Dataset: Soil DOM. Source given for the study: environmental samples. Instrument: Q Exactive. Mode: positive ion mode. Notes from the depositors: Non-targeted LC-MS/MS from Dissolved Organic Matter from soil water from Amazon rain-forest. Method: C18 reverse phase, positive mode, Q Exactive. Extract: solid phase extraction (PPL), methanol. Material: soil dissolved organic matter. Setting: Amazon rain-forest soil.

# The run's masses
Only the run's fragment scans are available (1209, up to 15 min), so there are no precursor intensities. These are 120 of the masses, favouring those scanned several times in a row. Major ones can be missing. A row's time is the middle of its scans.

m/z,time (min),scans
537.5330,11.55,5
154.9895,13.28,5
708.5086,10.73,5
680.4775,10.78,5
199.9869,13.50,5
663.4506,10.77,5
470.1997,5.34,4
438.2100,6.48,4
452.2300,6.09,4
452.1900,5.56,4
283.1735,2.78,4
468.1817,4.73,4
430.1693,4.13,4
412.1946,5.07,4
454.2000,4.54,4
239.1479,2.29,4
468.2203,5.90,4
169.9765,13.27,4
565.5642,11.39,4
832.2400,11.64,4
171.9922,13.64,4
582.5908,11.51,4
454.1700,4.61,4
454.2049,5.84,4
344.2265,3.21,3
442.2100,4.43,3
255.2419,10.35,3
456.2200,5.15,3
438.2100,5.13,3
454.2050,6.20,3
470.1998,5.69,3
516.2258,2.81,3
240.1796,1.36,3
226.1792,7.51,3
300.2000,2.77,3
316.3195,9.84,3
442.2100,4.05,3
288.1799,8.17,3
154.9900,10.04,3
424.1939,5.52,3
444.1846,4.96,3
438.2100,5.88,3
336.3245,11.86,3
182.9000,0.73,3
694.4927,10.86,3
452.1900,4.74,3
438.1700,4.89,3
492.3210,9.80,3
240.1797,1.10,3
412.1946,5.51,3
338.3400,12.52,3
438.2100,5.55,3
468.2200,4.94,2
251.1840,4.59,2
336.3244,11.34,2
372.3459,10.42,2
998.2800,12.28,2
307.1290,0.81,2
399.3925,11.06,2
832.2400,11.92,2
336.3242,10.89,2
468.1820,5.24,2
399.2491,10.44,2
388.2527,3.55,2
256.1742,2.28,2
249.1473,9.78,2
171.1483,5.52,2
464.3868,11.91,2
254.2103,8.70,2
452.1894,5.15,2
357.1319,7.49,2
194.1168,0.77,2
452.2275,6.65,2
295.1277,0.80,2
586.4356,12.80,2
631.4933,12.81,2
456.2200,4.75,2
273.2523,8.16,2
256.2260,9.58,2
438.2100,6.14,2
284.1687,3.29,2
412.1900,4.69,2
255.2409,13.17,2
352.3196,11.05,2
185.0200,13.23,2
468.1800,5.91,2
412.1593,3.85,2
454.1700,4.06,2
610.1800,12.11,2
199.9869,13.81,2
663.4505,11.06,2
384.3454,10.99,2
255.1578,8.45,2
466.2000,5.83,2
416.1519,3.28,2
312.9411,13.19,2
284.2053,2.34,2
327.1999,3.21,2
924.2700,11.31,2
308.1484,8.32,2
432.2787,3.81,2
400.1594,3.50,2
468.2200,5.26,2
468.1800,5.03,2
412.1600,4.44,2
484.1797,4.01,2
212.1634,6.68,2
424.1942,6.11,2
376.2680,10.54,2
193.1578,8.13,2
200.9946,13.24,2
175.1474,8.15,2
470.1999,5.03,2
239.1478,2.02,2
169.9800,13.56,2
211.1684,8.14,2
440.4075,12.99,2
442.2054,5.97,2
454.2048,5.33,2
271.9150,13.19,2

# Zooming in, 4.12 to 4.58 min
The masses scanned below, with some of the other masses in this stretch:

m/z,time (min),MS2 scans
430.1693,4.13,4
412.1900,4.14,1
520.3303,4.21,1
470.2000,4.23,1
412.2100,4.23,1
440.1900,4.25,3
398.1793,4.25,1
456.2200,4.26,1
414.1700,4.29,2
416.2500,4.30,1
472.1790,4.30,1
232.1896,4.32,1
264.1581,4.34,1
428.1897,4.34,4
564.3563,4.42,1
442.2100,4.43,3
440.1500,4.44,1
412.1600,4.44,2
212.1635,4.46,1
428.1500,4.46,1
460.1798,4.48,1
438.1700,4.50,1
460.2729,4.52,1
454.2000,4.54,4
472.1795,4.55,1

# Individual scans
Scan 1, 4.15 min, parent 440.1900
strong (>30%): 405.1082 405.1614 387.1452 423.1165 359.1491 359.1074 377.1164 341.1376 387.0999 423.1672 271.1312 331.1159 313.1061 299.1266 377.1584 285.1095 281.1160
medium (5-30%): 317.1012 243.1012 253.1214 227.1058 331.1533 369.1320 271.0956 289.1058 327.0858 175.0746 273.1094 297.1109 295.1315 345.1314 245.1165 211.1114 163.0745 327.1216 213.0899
Unknown.

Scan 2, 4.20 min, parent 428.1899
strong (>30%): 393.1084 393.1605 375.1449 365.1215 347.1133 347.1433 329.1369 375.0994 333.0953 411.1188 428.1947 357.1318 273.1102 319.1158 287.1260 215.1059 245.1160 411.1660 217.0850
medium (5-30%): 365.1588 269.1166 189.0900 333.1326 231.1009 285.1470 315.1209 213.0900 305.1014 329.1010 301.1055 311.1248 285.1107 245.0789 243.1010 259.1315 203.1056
C20H30NO9+; most likely C20H26O9 as [M+NH4]+. No structure assigned. This scan alone may not settle the call.
Peak formulas, by exact mass:
  189.0900: C12H13O2+
  203.1056: C13H15O2+
  213.0900: C14H13O2+
  215.1059: C14H15O2+
  217.0850: C13H13O3+
  231.1009: C14H15O3+
  245.1160: C15H17O3+
  259.1315: C16H19O3+
  269.1166: C17H17O3+
  285.1107: C17H17O4+
  285.1470: C18H21O3+
  287.1260: C17H19O4+
  301.1055: C17H17O5+
  315.1209: C18H19O5+
  319.1158: C17H19O6+
  329.1010: C18H17O6+
  329.1369: C19H21O5+
  333.0953: C17H17O7+
  333.1326: C18H21O6+
  357.1318: C20H21O6+
  365.1215: C18H21O8+
  365.1588: C19H25O7+ loss of CH5NO2
  428.1947: C20H30NO9+ precursor

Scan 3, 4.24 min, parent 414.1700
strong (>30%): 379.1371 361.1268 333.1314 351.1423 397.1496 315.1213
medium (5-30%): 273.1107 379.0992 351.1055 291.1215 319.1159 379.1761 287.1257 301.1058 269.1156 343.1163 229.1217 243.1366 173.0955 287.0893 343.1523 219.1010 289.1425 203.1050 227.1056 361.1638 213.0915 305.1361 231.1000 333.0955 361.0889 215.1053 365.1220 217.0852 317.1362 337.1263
Likely metal adduct ion. This scan alone may not settle the call.

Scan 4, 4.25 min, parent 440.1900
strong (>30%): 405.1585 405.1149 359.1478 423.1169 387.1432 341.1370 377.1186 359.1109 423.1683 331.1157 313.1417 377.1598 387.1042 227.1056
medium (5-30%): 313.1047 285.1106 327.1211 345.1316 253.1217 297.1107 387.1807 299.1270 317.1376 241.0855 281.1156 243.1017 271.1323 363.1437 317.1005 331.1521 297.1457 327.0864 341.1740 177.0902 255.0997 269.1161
C21H30NO9+; most likely C21H26O9 as [M+NH4]+. No structure assigned.
Peak formulas, by exact mass:
  177.0902: C11H13O2+
  227.1056: C15H15O2+
  241.0855: C15H13O3+
  243.1017: C15H15O3+
  271.1323: C17H19O3+
  281.1156: C18H17O3+
  297.1107: C18H17O4+
  299.1270: C18H19O4+
  313.1047: C18H17O5+
  313.1417: C19H21O4+
  317.1376: C18H21O5+
  327.0864: C18H15O6+
  327.1211: C19H19O5+
  331.1157: C18H19O6+
  331.1521: C19H23O5+
  341.1370: C20H21O5+
  345.1316: C19H21O6+
  359.1109: C19H19O7+
  359.1478: C20H23O6+
  363.1437: C19H23O7+ loss of C2H7NO2
  387.1432: C21H23O7+ loss of 2 H2O + NH3

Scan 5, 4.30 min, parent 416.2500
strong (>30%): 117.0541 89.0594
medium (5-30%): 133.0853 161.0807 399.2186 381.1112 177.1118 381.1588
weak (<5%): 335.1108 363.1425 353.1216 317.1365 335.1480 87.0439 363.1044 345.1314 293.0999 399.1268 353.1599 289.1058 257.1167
Fragments with one fitting formula: 133.0853 C6H13O3+, 117.0541 C5H9O3+, 89.0594 C4H9O2+.

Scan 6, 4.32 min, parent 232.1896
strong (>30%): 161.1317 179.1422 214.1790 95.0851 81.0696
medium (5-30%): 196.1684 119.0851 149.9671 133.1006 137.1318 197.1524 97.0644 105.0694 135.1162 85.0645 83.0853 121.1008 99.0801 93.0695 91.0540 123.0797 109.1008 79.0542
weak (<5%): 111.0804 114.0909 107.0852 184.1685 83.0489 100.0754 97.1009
The ion is C12H26NO3+.
Peak formulas, by exact mass:
  79.0542: C6H7+
  81.0696: C6H9+
  83.0853: C6H11+
  85.0645: C5H9O+
  91.0540: C7H7+
  93.0695: C7H9+
  95.0851: C7H11+
  97.0644: C6H9O+
  99.0801: C6H11O+
  105.0694: C8H9+
  107.0852: C8H11+
  109.1008: C8H13+
  111.0804: C7H11O+
  114.0909: C6H12NO+
  119.0851: C9H11+
  121.1008: C9H13+
  123.0797: C8H11O+
  133.1006: C10H13+
  135.1162: C10H15+
  137.1318: C10H17+
  161.1317: C12H17+
  179.1422: C12H19O+ loss of 2 H2O + NH3
  196.1684: C12H22NO+ loss of 2 H2O
  197.1524: C12H21O2+ loss of H2O + NH3
  214.1790: C12H24NO2+ loss of H2O

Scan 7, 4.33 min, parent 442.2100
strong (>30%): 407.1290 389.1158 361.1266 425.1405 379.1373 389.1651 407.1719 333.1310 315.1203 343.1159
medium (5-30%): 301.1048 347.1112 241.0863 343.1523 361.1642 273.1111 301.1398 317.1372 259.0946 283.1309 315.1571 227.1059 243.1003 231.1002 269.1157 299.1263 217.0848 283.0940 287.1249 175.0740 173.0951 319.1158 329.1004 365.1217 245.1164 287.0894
Reads as calcium adduct ion (CaC17H39N2O6Cl+).

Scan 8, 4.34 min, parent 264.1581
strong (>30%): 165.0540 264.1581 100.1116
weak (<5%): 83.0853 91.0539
The ion is C15H22NO3+.
Peak formulas, by exact mass:
  83.0853: C6H11+
  91.0539: C7H7+
  100.1116: C6H14N+
  165.0540: C9H9O3+ loss of C6H13N
  264.1581: C15H22NO3+ precursor

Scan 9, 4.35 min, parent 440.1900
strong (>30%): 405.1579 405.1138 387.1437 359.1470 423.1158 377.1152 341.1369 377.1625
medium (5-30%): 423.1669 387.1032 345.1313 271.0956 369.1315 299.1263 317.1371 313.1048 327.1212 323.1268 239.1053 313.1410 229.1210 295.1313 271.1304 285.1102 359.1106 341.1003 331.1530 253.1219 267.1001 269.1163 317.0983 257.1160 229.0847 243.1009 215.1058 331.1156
C21H30NO9+; most likely C21H26O9 as [M+NH4]+. No structure assigned.
Peak formulas, by exact mass:
  215.1058: C14H15O2+
  229.0847: C14H13O3+
  229.1210: C15H17O2+
  239.1053: C16H15O2+
  243.1009: C15H15O3+
  257.1160: C16H17O3+
  295.1313: C19H19O3+
  299.1263: C18H19O4+
  313.1048: C18H17O5+
  313.1410: C19H21O4+
  317.1371: C18H21O5+
  323.1268: C20H19O4+
  327.1212: C19H19O5+
  331.1156: C18H19O6+
  331.1530: C19H23O5+
  341.1003: C19H17O6+
  341.1369: C20H21O5+
  345.1313: C19H21O6+
  359.1106: C19H19O7+
  359.1470: C20H23O6+
  369.1315: C21H21O6+
  387.1437: C21H23O7+ loss of 2 H2O + NH3

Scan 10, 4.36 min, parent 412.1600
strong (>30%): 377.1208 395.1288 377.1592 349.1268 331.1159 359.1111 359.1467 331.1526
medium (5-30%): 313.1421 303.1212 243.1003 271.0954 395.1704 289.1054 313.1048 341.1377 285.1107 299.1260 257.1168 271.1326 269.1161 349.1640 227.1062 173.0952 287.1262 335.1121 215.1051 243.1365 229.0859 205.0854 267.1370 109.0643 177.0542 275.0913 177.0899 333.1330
C19H26NO9+; most likely C19H22O9 as [M+NH4]+. No structure assigned.
Peak formulas, by exact mass:
  109.0643: C7H9O+
  173.0952: C12H13O+
  177.0542: C10H9O3+
  177.0899: C11H13O2+
  205.0854: C12H13O3+
  215.1051: C14H15O2+
  227.1062: C15H15O2+
  229.0859: C14H13O3+
  243.1003: C15H15O3+
  243.1365: C16H19O2+
  257.1168: C16H17O3+
  267.1370: C18H19O2+
  269.1161: C17H17O3+
  271.0954: C16H15O4+
  271.1326: C17H19O3+
  275.0913: C15H15O5+
  285.1107: C17H17O4+
  287.1262: C17H19O4+
  289.1054: C16H17O5+
  299.1260: C18H19O4+
  303.1212: C17H19O5+
  313.1048: C18H17O5+
  331.1159: C18H19O6+
  333.1330: C18H21O6+ loss of CH5NO3
  335.1121: C17H19O7+ loss of C2H7NO2
  349.1268: C18H21O7+ loss of CH5NO2
  359.1111: C19H19O7+ loss of 2 H2O + NH3
  377.1208: C19H21O8+ loss of H2O + NH3

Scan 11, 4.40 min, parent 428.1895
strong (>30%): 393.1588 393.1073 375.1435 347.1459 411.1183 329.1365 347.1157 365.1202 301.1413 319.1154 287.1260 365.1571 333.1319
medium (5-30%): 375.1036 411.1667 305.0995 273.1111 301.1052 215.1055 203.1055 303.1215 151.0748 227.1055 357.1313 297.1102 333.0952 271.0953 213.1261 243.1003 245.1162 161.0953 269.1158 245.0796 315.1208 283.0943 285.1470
C20H30NO9+; most likely C20H26O9 as [M+NH4]+. No structure assigned.
Peak formulas, by exact mass:
  151.0748: C9H11O2+
  161.0953: C11H13O+
  203.1055: C13H15O2+
  213.1261: C15H17O+
  215.1055: C14H15O2+
  227.1055: C15H15O2+
  245.1162: C15H17O3+
  269.1158: C17H17O3+
  283.0943: C17H15O4+
  285.1470: C18H21O3+
  287.1260: C17H19O4+
  297.1102: C18H17O4+
  301.1052: C17H17O5+
  301.1413: C18H21O4+
  303.1215: C17H19O5+
  315.1208: C18H19O5+
  319.1154: C17H19O6+
  329.1365: C19H21O5+
  333.0952: C17H17O7+
  333.1319: C18H21O6+
  357.1313: C20H21O6+
  365.1202: C18H21O8+
  365.1571: C19H25O7+ loss of CH5NO2
  375.1435: C20H23O7+ loss of 2 H2O + NH3

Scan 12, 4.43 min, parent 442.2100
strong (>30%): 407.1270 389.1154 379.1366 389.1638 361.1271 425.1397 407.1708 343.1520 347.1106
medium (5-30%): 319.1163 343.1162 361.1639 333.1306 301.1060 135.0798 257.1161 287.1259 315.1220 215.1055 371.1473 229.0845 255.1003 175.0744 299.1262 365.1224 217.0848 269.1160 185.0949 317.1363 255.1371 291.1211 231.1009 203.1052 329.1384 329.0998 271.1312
Reads as calcium adduct ion (CaC17H39N2O6Cl+).

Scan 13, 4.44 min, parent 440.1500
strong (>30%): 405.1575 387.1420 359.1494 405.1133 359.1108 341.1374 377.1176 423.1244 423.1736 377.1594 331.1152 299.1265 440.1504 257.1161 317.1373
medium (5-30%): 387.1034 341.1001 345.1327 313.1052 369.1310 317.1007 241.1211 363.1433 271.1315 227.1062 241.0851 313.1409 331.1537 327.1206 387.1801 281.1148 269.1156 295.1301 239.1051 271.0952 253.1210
Losses from the precursor: NH3 to 423.1244, H2O + NH3 to 405.1133.

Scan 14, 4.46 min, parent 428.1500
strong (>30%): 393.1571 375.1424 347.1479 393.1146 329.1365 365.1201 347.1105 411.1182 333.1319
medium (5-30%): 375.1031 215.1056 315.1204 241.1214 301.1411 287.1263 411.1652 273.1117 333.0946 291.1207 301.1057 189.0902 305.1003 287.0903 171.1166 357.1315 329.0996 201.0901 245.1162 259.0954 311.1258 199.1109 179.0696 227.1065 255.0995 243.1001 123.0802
Losses from the precursor: H2O + NH3 to 393.1146. Fragments with one fitting formula: 171.1166 C13H15+, 123.0802 C8H11O+.

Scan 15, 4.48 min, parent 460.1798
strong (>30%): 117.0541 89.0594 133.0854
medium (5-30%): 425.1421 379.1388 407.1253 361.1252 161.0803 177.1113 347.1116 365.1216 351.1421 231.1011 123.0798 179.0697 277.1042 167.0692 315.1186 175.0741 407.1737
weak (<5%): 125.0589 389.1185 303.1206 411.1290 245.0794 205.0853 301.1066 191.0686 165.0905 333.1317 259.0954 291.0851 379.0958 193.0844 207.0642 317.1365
C20H30NO11+; most likely C20H26O11 as [M+NH4]+. No structure assigned.
Peak formulas, by exact mass:
  89.0594: C4H9O2+
  117.0541: C5H9O3+
  123.0798: C8H11O+
  125.0589: C7H9O2+
  133.0854: C6H13O3+
  161.0803: C7H13O4+
  167.0692: C9H11O3+
  175.0741: C11H11O2+
  177.1113: C8H17O4+
  179.0697: C10H11O3+
  231.1011: C14H15O3+
  245.0794: C14H13O4+
  303.1206: C17H19O5+
  347.1116: C18H19O7+
  351.1421: C18H23O7+
  365.1216: C18H21O8+
  379.1388: C19H23O8+
  425.1421: C20H25O10+ loss of H2O + NH3

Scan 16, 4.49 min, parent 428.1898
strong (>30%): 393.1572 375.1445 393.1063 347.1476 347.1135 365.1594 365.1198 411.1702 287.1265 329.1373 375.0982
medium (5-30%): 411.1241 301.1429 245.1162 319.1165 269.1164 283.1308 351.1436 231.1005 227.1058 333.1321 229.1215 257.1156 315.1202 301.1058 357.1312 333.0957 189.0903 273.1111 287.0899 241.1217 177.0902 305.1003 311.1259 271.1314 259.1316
C20H30NO9+; most likely C20H26O9 as [M+NH4]+. No structure assigned.
Peak formulas, by exact mass:
  177.0902: C11H13O2+
  189.0903: C12H13O2+
  227.1058: C15H15O2+
  229.1215: C15H17O2+
  231.1005: C14H15O3+
  245.1162: C15H17O3+
  259.1316: C16H19O3+
  269.1164: C17H17O3+
  271.1314: C17H19O3+
  283.1308: C18H19O3+
  287.1265: C17H19O4+
  301.1058: C17H17O5+
  301.1429: C18H21O4+
  311.1259: C19H19O4+
  315.1202: C18H19O5+
  319.1165: C17H19O6+
  329.1373: C19H21O5+
  333.0957: C17H17O7+
  333.1321: C18H21O6+
  347.1476: C19H23O6+
  351.1436: C18H23O7+ loss of C2H7NO2
  357.1312: C20H21O6+
  365.1594: C19H25O7+ loss of CH5NO2

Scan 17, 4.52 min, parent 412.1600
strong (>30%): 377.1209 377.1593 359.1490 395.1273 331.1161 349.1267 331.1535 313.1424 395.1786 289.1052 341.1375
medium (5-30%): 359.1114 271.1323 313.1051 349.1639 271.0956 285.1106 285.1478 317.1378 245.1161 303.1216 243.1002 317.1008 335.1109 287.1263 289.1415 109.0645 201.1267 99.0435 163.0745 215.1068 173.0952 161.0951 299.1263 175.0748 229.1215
C19H26NO9+; most likely C19H22O9 as [M+NH4]+. No structure assigned.
Peak formulas, by exact mass:
  99.0435: C5H7O2+
  109.0645: C7H9O+
  161.0951: C11H13O+
  163.0745: C10H11O2+
  173.0952: C12H13O+
  175.0748: C11H11O2+
  201.1267: C14H17O+
  215.1068: C14H15O2+
  229.1215: C15H17O2+
  243.1002: C15H15O3+
  245.1161: C15H17O3+
  271.0956: C16H15O4+
  271.1323: C17H19O3+
  285.1106: C17H17O4+
  285.1478: C18H21O3+
  287.1263: C17H19O4+
  289.1052: C16H17O5+
  289.1415: C17H21O4+
  299.1263: C18H19O4+
  303.1216: C17H19O5+
  313.1051: C18H17O5+
  317.1008: C17H17O6+
  317.1378: C18H21O5+ loss of CH5NO4
  331.1161: C18H19O6+
  335.1109: C17H19O7+ loss of C2H7NO2
  349.1267: C18H21O7+ loss of CH5NO2
  359.1114: C19H19O7+ loss of 2 H2O + NH3
  377.1209: C19H21O8+ loss of H2O + NH3

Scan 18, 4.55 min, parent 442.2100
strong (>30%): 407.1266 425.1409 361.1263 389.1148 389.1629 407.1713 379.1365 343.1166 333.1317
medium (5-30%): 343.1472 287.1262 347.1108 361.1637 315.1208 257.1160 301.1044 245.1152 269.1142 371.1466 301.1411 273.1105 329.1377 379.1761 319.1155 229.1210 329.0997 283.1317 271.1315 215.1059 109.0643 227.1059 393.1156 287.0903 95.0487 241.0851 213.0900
Reads as calcium adduct ion (CaC17H39N2O6Cl+).

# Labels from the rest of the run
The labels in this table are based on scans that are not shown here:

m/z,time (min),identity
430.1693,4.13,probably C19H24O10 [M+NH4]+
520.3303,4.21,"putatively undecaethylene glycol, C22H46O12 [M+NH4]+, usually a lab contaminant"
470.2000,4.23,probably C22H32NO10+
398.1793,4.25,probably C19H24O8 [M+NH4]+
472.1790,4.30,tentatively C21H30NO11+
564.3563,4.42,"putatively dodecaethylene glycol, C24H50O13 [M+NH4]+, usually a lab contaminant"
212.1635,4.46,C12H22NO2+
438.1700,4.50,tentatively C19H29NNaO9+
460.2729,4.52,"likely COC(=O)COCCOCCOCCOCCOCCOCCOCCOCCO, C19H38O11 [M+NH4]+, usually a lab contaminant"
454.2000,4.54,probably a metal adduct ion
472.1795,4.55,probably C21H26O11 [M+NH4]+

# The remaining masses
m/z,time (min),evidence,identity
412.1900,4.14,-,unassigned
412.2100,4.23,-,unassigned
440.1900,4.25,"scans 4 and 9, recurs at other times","probably C21H26O9 [M+NH4]+ (perhaps background, or a peak's tail)"
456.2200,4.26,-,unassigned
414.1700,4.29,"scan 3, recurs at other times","probably a metal adduct ion (perhaps background, or a peak's tail)"
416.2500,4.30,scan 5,unassigned
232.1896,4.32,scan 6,C12H26NO3+
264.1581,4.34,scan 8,C15H22NO3+
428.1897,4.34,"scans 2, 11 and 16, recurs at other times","probably C20H26O9 [M+NH4]+ (perhaps background, or a peak's tail)"
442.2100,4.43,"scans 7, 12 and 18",probably a calcium adduct ion
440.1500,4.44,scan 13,unassigned
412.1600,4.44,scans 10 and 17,probably C19H22O9 [M+NH4]+
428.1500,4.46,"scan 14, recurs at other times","unassigned (perhaps background, or a peak's tail)"
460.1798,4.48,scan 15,probably C20H26O11 [M+NH4]+